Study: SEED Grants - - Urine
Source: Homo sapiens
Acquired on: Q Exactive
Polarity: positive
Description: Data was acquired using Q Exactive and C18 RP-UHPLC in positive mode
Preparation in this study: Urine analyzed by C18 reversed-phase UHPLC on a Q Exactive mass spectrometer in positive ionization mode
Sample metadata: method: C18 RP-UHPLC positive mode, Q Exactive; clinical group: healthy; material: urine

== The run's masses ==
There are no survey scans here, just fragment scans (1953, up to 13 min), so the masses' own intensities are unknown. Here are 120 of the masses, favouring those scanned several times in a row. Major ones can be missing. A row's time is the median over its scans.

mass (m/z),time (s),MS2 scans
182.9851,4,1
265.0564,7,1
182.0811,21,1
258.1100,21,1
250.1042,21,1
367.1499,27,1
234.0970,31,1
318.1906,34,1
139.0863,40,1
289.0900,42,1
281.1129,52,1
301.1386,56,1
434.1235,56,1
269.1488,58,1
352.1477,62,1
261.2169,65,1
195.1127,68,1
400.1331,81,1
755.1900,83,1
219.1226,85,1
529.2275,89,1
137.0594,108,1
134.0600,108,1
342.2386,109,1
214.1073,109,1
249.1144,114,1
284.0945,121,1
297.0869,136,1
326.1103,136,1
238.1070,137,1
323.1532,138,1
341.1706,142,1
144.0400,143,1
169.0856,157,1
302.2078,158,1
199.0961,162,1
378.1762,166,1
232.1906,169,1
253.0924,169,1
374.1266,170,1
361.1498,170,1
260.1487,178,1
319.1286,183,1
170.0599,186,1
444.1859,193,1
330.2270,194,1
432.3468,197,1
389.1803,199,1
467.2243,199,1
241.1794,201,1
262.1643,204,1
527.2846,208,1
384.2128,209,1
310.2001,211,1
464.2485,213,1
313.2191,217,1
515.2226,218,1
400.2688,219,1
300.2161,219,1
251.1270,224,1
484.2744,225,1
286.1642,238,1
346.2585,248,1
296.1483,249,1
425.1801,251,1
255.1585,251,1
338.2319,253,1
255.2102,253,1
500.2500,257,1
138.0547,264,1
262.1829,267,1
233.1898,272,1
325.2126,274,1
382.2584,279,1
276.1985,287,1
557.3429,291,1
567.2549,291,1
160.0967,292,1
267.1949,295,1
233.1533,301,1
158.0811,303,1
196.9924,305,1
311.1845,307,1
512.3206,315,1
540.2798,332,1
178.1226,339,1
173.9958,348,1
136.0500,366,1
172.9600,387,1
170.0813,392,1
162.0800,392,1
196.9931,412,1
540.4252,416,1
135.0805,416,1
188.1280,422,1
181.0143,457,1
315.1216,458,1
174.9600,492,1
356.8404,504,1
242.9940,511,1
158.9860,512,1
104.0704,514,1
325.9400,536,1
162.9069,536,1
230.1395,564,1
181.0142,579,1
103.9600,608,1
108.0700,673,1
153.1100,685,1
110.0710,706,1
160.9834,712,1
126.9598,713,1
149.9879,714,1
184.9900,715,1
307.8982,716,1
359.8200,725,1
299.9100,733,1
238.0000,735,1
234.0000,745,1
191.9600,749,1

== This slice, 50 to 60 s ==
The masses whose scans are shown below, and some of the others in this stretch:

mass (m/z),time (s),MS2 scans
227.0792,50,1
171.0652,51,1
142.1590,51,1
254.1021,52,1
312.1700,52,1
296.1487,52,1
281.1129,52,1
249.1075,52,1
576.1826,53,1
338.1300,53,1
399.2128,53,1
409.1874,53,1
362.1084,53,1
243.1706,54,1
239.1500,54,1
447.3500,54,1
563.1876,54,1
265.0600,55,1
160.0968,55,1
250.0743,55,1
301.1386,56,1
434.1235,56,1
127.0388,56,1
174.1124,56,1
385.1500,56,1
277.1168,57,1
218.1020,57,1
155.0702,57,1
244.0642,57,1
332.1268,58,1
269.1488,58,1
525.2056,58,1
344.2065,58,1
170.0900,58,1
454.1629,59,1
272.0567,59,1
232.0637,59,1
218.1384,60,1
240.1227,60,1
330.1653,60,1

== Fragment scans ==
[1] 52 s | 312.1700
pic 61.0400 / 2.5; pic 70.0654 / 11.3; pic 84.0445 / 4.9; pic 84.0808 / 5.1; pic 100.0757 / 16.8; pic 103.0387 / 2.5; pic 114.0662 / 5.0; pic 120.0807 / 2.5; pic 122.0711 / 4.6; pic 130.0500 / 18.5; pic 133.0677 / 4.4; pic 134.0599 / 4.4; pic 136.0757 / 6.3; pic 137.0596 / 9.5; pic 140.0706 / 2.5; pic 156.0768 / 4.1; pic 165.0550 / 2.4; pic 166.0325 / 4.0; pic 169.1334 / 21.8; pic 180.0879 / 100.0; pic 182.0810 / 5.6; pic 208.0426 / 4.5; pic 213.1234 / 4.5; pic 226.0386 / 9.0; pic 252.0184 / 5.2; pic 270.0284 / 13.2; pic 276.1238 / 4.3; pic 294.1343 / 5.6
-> Small ions: 136.0757 C8H10NO+, 114.0662 C4H8N3O+, 100.0757 C5H10NO+, 84.0808 C5H10N+, 70.0654 C4H8N+. Formula: undetermined. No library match.

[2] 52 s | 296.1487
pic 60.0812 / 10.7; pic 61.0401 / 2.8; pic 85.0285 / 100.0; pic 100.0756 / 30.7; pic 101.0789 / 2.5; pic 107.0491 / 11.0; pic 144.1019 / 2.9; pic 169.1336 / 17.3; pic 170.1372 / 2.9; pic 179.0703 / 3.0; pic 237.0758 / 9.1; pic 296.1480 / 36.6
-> Likely formula C15H21NO5 ([M+H]+, ion C15H22NO5+).
Assigned peaks: 296.1480 = C15H22NO5+ precursor; 237.0758 = C12H13O5+ (loss of C3H9N); 107.0491 = C7H7O+ (loss of C8H15NO4); 100.0756 = C5H10NO+ (loss of C10H12O4); 85.0285 = C4H5O2+; 60.0812 = C3H10N+
Ranked candidates for C15H21NO5 [M+H]+: 4-hydroxyphenylacetoylcarnitine, C[N+](C)(C)CC(CC(=O)[O-])OC(=O)Cc1ccc(O)cc1 26%; something else 74%

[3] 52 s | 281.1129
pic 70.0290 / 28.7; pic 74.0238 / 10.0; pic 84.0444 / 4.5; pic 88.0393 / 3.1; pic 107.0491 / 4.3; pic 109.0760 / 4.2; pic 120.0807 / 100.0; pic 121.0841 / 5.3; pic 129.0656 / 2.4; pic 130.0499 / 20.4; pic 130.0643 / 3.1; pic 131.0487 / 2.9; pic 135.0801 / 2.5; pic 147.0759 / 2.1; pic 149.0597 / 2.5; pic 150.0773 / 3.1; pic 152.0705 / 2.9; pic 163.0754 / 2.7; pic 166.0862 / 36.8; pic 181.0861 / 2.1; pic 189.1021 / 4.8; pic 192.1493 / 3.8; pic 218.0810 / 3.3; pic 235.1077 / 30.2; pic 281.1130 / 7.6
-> Tentatively beta-aspartyl-phenylalanine, NC(CC(=O)NC(Cc1ccccc1)C(=O)O)C(=O)O (C13H16N2O5, [M+H]+).
Assigned peaks: 281.1130 = C13H17N2O5+ precursor; 235.1077 = C12H15N2O3+ (loss of CH2O2); 189.1021 = C11H13N2O+ (loss of C2H4O4); 166.0862 = C9H12NO2+ (loss of C4H5NO3); 130.0499 = C5H8NO3+ (loss of C8H9NO2); 120.0807 = C8H10N+ (loss of C5H7NO5); 109.0760 = C6H9N2+ (loss of C7H8O5); 107.0491 = C7H7O+ (loss of C6H10N2O4); 84.0444 = C4H6NO+ (loss of C9H11NO4); 74.0238 = C2H4NO2+; 70.0290 = C3H4NO+
Ranked candidates for C13H16N2O5 [M+H]+: beta-aspartyl-phenylalanine, NC(CC(=O)NC(Cc1ccccc1)C(=O)O)C(=O)O 60%; Asp-Phe, NC(CC(=O)O)C(=O)NC(Cc1ccccc1)C(=O)O 5%; something else 35%

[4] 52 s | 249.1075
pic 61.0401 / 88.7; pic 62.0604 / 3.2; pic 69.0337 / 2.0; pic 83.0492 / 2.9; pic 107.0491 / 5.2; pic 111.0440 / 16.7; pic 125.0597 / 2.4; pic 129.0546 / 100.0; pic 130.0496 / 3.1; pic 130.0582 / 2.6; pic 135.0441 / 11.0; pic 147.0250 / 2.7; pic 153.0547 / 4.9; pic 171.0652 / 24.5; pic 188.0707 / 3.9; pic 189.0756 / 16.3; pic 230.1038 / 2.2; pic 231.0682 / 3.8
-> Likely formula C9H16N2O6 ([M+H]+, ion C9H17N2O6+).
Assigned peaks: 189.0756 = C8H13O5+ (loss of CH4N2O); 171.0652 = C8H11O4+ (loss of CH6N2O2); 153.0547 = C8H9O3+; 135.0441 = C8H7O2+; 129.0546 = C6H9O3+ (loss of C3H8N2O3); 111.0440 = C6H7O2+ (loss of C3H10N2O4); 107.0491 = C7H7O+

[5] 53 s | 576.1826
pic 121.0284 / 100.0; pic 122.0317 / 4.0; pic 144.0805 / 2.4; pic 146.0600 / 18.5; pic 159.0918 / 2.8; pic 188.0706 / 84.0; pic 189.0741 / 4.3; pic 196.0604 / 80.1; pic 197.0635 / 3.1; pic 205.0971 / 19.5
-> Formula candidates: C26H30N3O12+ 0.08. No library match.

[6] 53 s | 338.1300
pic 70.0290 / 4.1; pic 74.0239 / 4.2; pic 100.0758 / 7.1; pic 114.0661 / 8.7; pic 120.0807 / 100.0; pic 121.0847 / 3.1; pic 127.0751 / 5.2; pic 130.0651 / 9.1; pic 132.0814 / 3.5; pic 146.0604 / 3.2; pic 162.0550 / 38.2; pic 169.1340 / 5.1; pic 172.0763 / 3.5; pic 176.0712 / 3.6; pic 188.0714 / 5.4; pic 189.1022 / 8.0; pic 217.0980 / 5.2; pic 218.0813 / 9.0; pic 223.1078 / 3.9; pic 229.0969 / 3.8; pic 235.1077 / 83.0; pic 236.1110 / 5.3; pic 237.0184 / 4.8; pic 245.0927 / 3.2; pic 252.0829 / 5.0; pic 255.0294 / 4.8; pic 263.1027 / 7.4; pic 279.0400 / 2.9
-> Small ions: 169.1340 C9H17N2O+, 130.0651 C9H8N+, 120.0807 C8H10N+, 114.0661 C4H8N3O+, 100.0758 C5H10NO+. Formula: undetermined. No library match.

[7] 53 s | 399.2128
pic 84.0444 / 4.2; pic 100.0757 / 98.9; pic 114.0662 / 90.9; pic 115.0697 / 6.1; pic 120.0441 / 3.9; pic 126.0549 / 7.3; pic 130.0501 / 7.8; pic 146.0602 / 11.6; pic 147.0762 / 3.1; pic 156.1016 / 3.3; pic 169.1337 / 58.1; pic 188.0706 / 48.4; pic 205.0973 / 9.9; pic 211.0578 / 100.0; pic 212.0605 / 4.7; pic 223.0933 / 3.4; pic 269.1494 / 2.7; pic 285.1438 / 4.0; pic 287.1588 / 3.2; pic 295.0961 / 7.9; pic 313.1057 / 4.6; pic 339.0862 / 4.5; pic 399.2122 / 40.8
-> Small ions: 169.1337 C9H17N2O+, 130.0501 C5H8NO3+, 126.0549 C6H8NO2+, 100.0757 C5H10NO+. Formula candidates: C20H27N6O3+ 0.15. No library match.

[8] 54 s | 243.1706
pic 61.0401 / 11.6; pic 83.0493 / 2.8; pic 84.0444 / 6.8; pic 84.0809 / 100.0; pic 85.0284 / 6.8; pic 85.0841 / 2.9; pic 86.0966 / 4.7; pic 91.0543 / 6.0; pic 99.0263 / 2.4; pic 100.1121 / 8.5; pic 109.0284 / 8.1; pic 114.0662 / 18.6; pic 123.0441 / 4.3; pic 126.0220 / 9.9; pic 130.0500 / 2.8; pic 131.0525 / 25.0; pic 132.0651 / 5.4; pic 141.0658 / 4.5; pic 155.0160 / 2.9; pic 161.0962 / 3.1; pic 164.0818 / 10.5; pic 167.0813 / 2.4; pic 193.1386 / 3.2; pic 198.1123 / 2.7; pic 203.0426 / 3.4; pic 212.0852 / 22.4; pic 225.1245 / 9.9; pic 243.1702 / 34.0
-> Likely formula C12H22N2O3 ([M+H]+, ion C12H23N2O3+). A better scan would help confirm this.
Assigned peaks: 243.1702 = C12H23N2O3+ precursor; 141.0658 = C6H9N2O2+ (loss of C6H14O); 132.0651 = C5H10NO3+ (loss of C7H13N); 123.0441 = C7H7O2+; 109.0284 = C6H5O2+; 100.1121 = C6H14N+ (loss of C6H9NO3); 91.0543 = C7H7+; 86.0966 = C5H12N+ (loss of C7H11NO3); 85.0284 = C4H5O2+ (loss of C8H18N2O); 84.0809 = C5H10N+ (loss of C7H13NO3); 84.0444 = C4H6NO+ (loss of C8H17NO2)

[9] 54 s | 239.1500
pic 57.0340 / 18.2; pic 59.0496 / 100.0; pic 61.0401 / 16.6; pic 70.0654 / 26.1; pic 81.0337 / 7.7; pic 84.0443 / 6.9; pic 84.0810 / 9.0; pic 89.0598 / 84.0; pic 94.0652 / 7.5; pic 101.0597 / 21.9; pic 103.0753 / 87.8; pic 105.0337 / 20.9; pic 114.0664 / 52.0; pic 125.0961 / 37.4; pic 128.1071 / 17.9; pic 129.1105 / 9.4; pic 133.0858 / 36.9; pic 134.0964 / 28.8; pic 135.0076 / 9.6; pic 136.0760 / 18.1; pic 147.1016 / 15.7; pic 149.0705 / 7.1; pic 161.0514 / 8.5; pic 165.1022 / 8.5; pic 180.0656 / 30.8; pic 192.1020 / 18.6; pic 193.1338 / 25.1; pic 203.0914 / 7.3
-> Small ions: 165.1022 C9H13N2O+, 147.1016 C7H15O3+, 136.0760 C8H10NO+, 134.0964 C9H12N+, 133.0858 C6H13O3+, 128.1071 C7H14NO+, 103.0753 C5H11O2+, 94.0652 C6H8N+, 89.0598 C4H9O2+, 84.0810 C5H10N+, 84.0443 C4H6NO+, 70.0654 C4H8N+, 59.0496 C3H7O+. Formula: undetermined. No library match.

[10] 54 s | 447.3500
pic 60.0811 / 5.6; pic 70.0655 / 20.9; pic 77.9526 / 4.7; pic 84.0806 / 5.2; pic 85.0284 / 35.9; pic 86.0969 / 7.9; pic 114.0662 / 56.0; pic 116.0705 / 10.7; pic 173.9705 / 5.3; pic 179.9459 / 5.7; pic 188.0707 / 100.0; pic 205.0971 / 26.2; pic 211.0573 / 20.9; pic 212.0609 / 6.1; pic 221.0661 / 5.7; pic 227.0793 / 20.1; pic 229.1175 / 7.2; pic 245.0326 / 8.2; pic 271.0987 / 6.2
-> Small ions: 116.0705 C5H10NO2+, 86.0969 C5H12N+, 85.0284 C4H5O2+, 84.0806 C5H10N+, 70.0655 C4H8N+, 60.0811 C3H10N+. Formula: undetermined. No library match.

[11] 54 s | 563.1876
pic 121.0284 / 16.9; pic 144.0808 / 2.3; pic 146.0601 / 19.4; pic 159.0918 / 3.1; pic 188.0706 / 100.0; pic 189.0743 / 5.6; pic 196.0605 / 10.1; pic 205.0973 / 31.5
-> Formula candidates: C26H31N2O12+ 0.17. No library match.

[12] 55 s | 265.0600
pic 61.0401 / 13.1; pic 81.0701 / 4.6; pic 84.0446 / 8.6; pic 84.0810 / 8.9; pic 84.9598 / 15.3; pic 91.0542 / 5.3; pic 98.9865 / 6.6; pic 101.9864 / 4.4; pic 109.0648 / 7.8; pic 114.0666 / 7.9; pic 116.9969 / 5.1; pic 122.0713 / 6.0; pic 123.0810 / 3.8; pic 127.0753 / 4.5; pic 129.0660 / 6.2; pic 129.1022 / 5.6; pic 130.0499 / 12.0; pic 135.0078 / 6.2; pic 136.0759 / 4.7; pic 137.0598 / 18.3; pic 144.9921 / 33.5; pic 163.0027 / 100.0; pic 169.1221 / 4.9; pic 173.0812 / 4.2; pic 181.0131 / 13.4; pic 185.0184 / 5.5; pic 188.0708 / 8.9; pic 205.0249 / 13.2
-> Small ions: 130.0499 C5H8NO3+, 129.1022 C6H13N2O+, 129.0660 C5H9N2O2+, 109.0648 C7H9O+, 91.0542 C7H7+, 84.0810 C5H10N+, 84.0446 C4H6NO+. Formula: undetermined. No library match.

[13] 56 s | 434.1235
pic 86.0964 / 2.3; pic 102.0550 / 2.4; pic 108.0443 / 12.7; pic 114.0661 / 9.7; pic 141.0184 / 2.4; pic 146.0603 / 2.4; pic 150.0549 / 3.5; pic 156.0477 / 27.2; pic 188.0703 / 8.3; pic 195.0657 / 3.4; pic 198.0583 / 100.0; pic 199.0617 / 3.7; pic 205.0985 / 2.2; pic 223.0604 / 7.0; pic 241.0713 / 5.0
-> Best ion formula, uncertain: C16H24N3O9S+.
Assigned peaks: 241.0713 = C11H13O6+ (loss of C5H11N3O3S); 223.0604 = C11H11O5+; 198.0583 = C9H12NO2S+; 188.0703 = C11H10NO2+; 156.0477 = C7H10NOS+; 114.0661 = C4H8N3O+; 108.0443 = C6H6NO+

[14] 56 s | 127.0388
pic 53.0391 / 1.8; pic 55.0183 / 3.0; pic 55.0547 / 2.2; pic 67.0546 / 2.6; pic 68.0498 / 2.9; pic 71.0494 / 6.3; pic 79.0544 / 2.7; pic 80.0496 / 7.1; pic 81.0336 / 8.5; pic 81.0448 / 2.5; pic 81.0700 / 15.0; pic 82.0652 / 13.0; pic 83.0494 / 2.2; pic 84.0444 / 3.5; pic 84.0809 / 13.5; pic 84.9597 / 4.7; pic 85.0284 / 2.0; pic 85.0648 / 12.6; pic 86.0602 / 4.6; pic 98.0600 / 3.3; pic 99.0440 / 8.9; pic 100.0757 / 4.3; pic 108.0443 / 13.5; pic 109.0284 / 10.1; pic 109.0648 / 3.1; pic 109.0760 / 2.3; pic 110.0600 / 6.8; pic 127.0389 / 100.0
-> Losses from the precursor: H2O to 109.0284, CO to 99.0440, CO2 to 83.0494, CH2O2 to 81.0336. Small ions: 109.0284 C6H5O2+, 99.0440 C5H7O2+, 85.0284 C4H5O2+, 83.0494 C5H7O+, 81.0448 C4H5N2+, 81.0336 C5H5O+, 79.0544 C6H7+, 71.0494 C4H7O+, 67.0546 C5H7+, 55.0547 C4H7+, 55.0183 C3H3O+, 53.0391 C4H5+. Formula: undetermined. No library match.

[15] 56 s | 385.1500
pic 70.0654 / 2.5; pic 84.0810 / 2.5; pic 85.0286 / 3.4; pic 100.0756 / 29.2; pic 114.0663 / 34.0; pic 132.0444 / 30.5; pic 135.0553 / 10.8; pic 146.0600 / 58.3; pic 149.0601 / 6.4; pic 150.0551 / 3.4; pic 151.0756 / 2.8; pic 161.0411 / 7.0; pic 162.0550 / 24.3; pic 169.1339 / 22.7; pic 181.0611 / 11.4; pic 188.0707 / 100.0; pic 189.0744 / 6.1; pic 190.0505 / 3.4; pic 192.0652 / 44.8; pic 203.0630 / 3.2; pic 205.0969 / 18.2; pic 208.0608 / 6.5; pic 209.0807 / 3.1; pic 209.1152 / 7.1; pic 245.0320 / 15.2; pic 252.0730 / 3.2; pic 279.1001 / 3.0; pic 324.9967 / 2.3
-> Formula candidates: C19H21N4O5+ 0.57. The first would be C19H20N4O5 as [M+H]+. Under C19H21N4O5+: peaks explained: 208.0608 C10H10NO4+, 205.0969 C11H13N2O2+, 192.0652 C10H10NO3+, 188.0707 C11H10NO2+, 181.0611 C8H9N2O3+, 162.0550 C9H8NO2+, 149.0601 C9H9O2+, 146.0600 C9H8NO+, 135.0553 C7H7N2O+, 132.0444 C8H6NO+, 114.0663 C4H8N3O+, 100.0756 C5H10NO+. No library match.

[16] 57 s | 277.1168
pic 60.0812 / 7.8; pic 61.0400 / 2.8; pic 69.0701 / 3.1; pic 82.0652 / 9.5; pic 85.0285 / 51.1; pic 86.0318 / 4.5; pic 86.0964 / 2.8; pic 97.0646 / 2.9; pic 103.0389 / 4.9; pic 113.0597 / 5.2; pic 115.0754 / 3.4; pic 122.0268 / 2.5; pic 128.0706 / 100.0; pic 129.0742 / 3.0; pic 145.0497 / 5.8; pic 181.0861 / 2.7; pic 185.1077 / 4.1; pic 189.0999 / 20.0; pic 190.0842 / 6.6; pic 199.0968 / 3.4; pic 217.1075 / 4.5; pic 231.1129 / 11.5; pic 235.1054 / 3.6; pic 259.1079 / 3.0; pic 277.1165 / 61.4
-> Best ion formula, uncertain: C12H18N2NaO4+.
Assigned peaks: 277.1165 = C12H18N2NaO4+ precursor; 190.0842 = C9H13NNaO2+ (loss of C3H5NO2); 189.0999 = C9H14N2NaO+ (loss of C3H4O3); 185.1077 = C12H13N2+; 145.0497 = C6H9O4+ (loss of C6H9N2Na); 128.0706 = C6H10NO2+ (loss of C6H8NNaO2); 113.0597 = C6H9O2+ (loss of C6H9N2NaO2); 103.0389 = C4H7O3+ (loss of C8H11N2NaO); 85.0285 = C4H5O2+ (loss of C8H13N2NaO2); 82.0652 = C5H8N+ (loss of C7H10NNaO4); 60.0812 = C3H10N+

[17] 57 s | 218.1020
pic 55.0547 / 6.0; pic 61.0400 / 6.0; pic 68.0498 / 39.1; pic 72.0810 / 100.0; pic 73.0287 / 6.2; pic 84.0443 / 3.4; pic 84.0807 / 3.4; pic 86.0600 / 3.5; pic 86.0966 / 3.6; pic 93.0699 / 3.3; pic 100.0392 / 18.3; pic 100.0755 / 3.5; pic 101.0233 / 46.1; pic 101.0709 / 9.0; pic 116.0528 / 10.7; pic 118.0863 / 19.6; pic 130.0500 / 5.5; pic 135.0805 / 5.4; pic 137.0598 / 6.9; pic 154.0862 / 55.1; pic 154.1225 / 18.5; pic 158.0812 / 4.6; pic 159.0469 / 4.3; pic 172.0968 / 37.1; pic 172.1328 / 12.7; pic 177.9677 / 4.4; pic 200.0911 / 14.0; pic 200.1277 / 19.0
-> Tentatively 2-(3-carboxypropanoylamino)-3-methylbutanoic acid, CC(C)C(NC(=O)CCC(=O)O)C(=O)O (C9H15NO5, [M+H]+). Likely class: Carboxylic acids and derivatives.
Assigned peaks: 200.0911 = C9H14NO4+ (loss of H2O); 172.0968 = C8H14NO3+ (loss of CH2O2); 158.0812 = C7H12NO3+ (loss of C2H4O2); 154.0862 = C8H12NO2+ (loss of CH2O2 + H2O); 137.0598 = C8H9O2+; 130.0500 = C5H8NO3+ (loss of C4H8O2); 118.0863 = C5H12NO2+ (loss of C4H4O3); 101.0233 = C4H5O3+ (loss of C5H11NO2); 100.0392 = C4H6NO2+ (loss of C5H10O3); 73.0287 = C3H5O2+ (loss of C6H11NO3); 72.0810 = C4H10N+ (loss of C5H6O5); 68.0498 = C4H6N+ (loss of C5H10O5); 55.0547 = C4H7+ (loss of C5H9NO5)
Ranked candidates for C9H15NO5 [M+H]+: 2-(3-carboxypropanoylamino)-3-methylbutanoic acid, CC(C)C(NC(=O)CCC(=O)O)C(=O)O 68%; N-(3-carboxypropanoyl)-norvaline, CCCC(NC(=O)CCC(=O)O)C(=O)O 4%; something else 28%

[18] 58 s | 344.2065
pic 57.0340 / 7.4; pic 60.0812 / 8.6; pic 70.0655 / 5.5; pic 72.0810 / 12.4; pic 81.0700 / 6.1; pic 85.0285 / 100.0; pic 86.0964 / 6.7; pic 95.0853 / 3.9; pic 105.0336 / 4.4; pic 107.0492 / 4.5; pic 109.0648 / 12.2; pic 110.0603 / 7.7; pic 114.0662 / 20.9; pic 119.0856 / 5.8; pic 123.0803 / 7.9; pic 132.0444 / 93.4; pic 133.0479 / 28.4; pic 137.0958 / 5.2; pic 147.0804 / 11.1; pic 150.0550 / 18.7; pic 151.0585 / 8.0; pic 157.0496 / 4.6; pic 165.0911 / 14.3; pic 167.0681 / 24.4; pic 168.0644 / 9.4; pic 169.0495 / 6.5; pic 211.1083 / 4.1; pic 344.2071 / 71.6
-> Lipid: CAR 10:2;O2 (C17H29NO6, [M+H]+).
Assigned peaks: 344.2071 = C17H30NO6+ precursor; 169.0495 = C8H9O4+ (loss of C9H21NO2); 165.0911 = C10H13O2+ (loss of C7H17NO4); 157.0496 = C7H9O4+ (loss of C10H21NO2); 150.0550 = C8H8NO2+; 147.0804 = C10H11O+; 137.0958 = C9H13O+; 132.0444 = C8H6NO+; 123.0803 = C8H11O+; 119.0856 = C9H11+; 110.0603 = C6H8NO+; 109.0648 = C7H9O+; 107.0492 = C7H7O+; 105.0336 = C7H5O+; 86.0964 = C5H12N+; 85.0285 = C4H5O2+; 81.0700 = C6H9+; 72.0810 = C4H10N+; 70.0655 = C4H8N+; 60.0812 = C3H10N+; 57.0340 = C3H5O+

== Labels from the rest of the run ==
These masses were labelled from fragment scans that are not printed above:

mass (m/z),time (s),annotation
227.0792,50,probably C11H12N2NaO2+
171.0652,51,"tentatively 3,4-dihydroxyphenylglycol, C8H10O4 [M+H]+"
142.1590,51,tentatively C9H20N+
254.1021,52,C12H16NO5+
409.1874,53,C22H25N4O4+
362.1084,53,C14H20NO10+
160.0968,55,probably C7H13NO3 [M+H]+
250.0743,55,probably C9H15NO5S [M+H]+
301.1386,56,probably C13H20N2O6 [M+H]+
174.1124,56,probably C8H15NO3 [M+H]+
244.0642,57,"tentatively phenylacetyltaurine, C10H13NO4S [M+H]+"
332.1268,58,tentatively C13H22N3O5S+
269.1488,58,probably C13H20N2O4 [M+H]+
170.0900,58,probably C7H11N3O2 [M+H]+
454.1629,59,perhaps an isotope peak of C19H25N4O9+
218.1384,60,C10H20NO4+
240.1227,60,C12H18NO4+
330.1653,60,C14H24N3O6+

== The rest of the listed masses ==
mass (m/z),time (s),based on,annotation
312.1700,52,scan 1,no label
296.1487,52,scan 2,probably C15H21NO5 [M+H]+
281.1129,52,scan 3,"tentatively beta-aspartyl-phenylalanine, C13H16N2O5 [M+H]+"
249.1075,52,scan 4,probably C9H16N2O6 [M+H]+
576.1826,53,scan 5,no label
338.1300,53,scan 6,no label
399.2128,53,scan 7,no label
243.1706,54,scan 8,probably C12H22N2O3 [M+H]+
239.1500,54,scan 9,no label
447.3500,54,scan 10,no label
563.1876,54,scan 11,no label
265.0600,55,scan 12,no label
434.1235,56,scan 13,tentatively C16H24N3O9S+
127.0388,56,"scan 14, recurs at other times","no label (perhaps background, or a peak's tail)"
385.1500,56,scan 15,no label
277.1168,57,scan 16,tentatively C12H18N2NaO4+
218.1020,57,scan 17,"tentatively 2-(3-carboxypropanoylamino)-3-methylbutanoic acid, C9H15NO5 [M+H]+"
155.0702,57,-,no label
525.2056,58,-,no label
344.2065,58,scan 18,"CAR 10:2;O2, C17H29NO6 [M+H]+"
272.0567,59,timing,probably [M+Na]+ of the molecule that gives 250.0743 (C9H15NO5S)
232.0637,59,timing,probably [M+H-H2O]+ of the molecule that gives 250.0743 (C9H15NO5S)

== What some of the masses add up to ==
- At 55 s, 3 masses probably come from one molecule, C9H15NO5S: 250.0743 [M+H]+, 272.0567 [M+Na]+ and 232.0637 [M+H-H2O]+.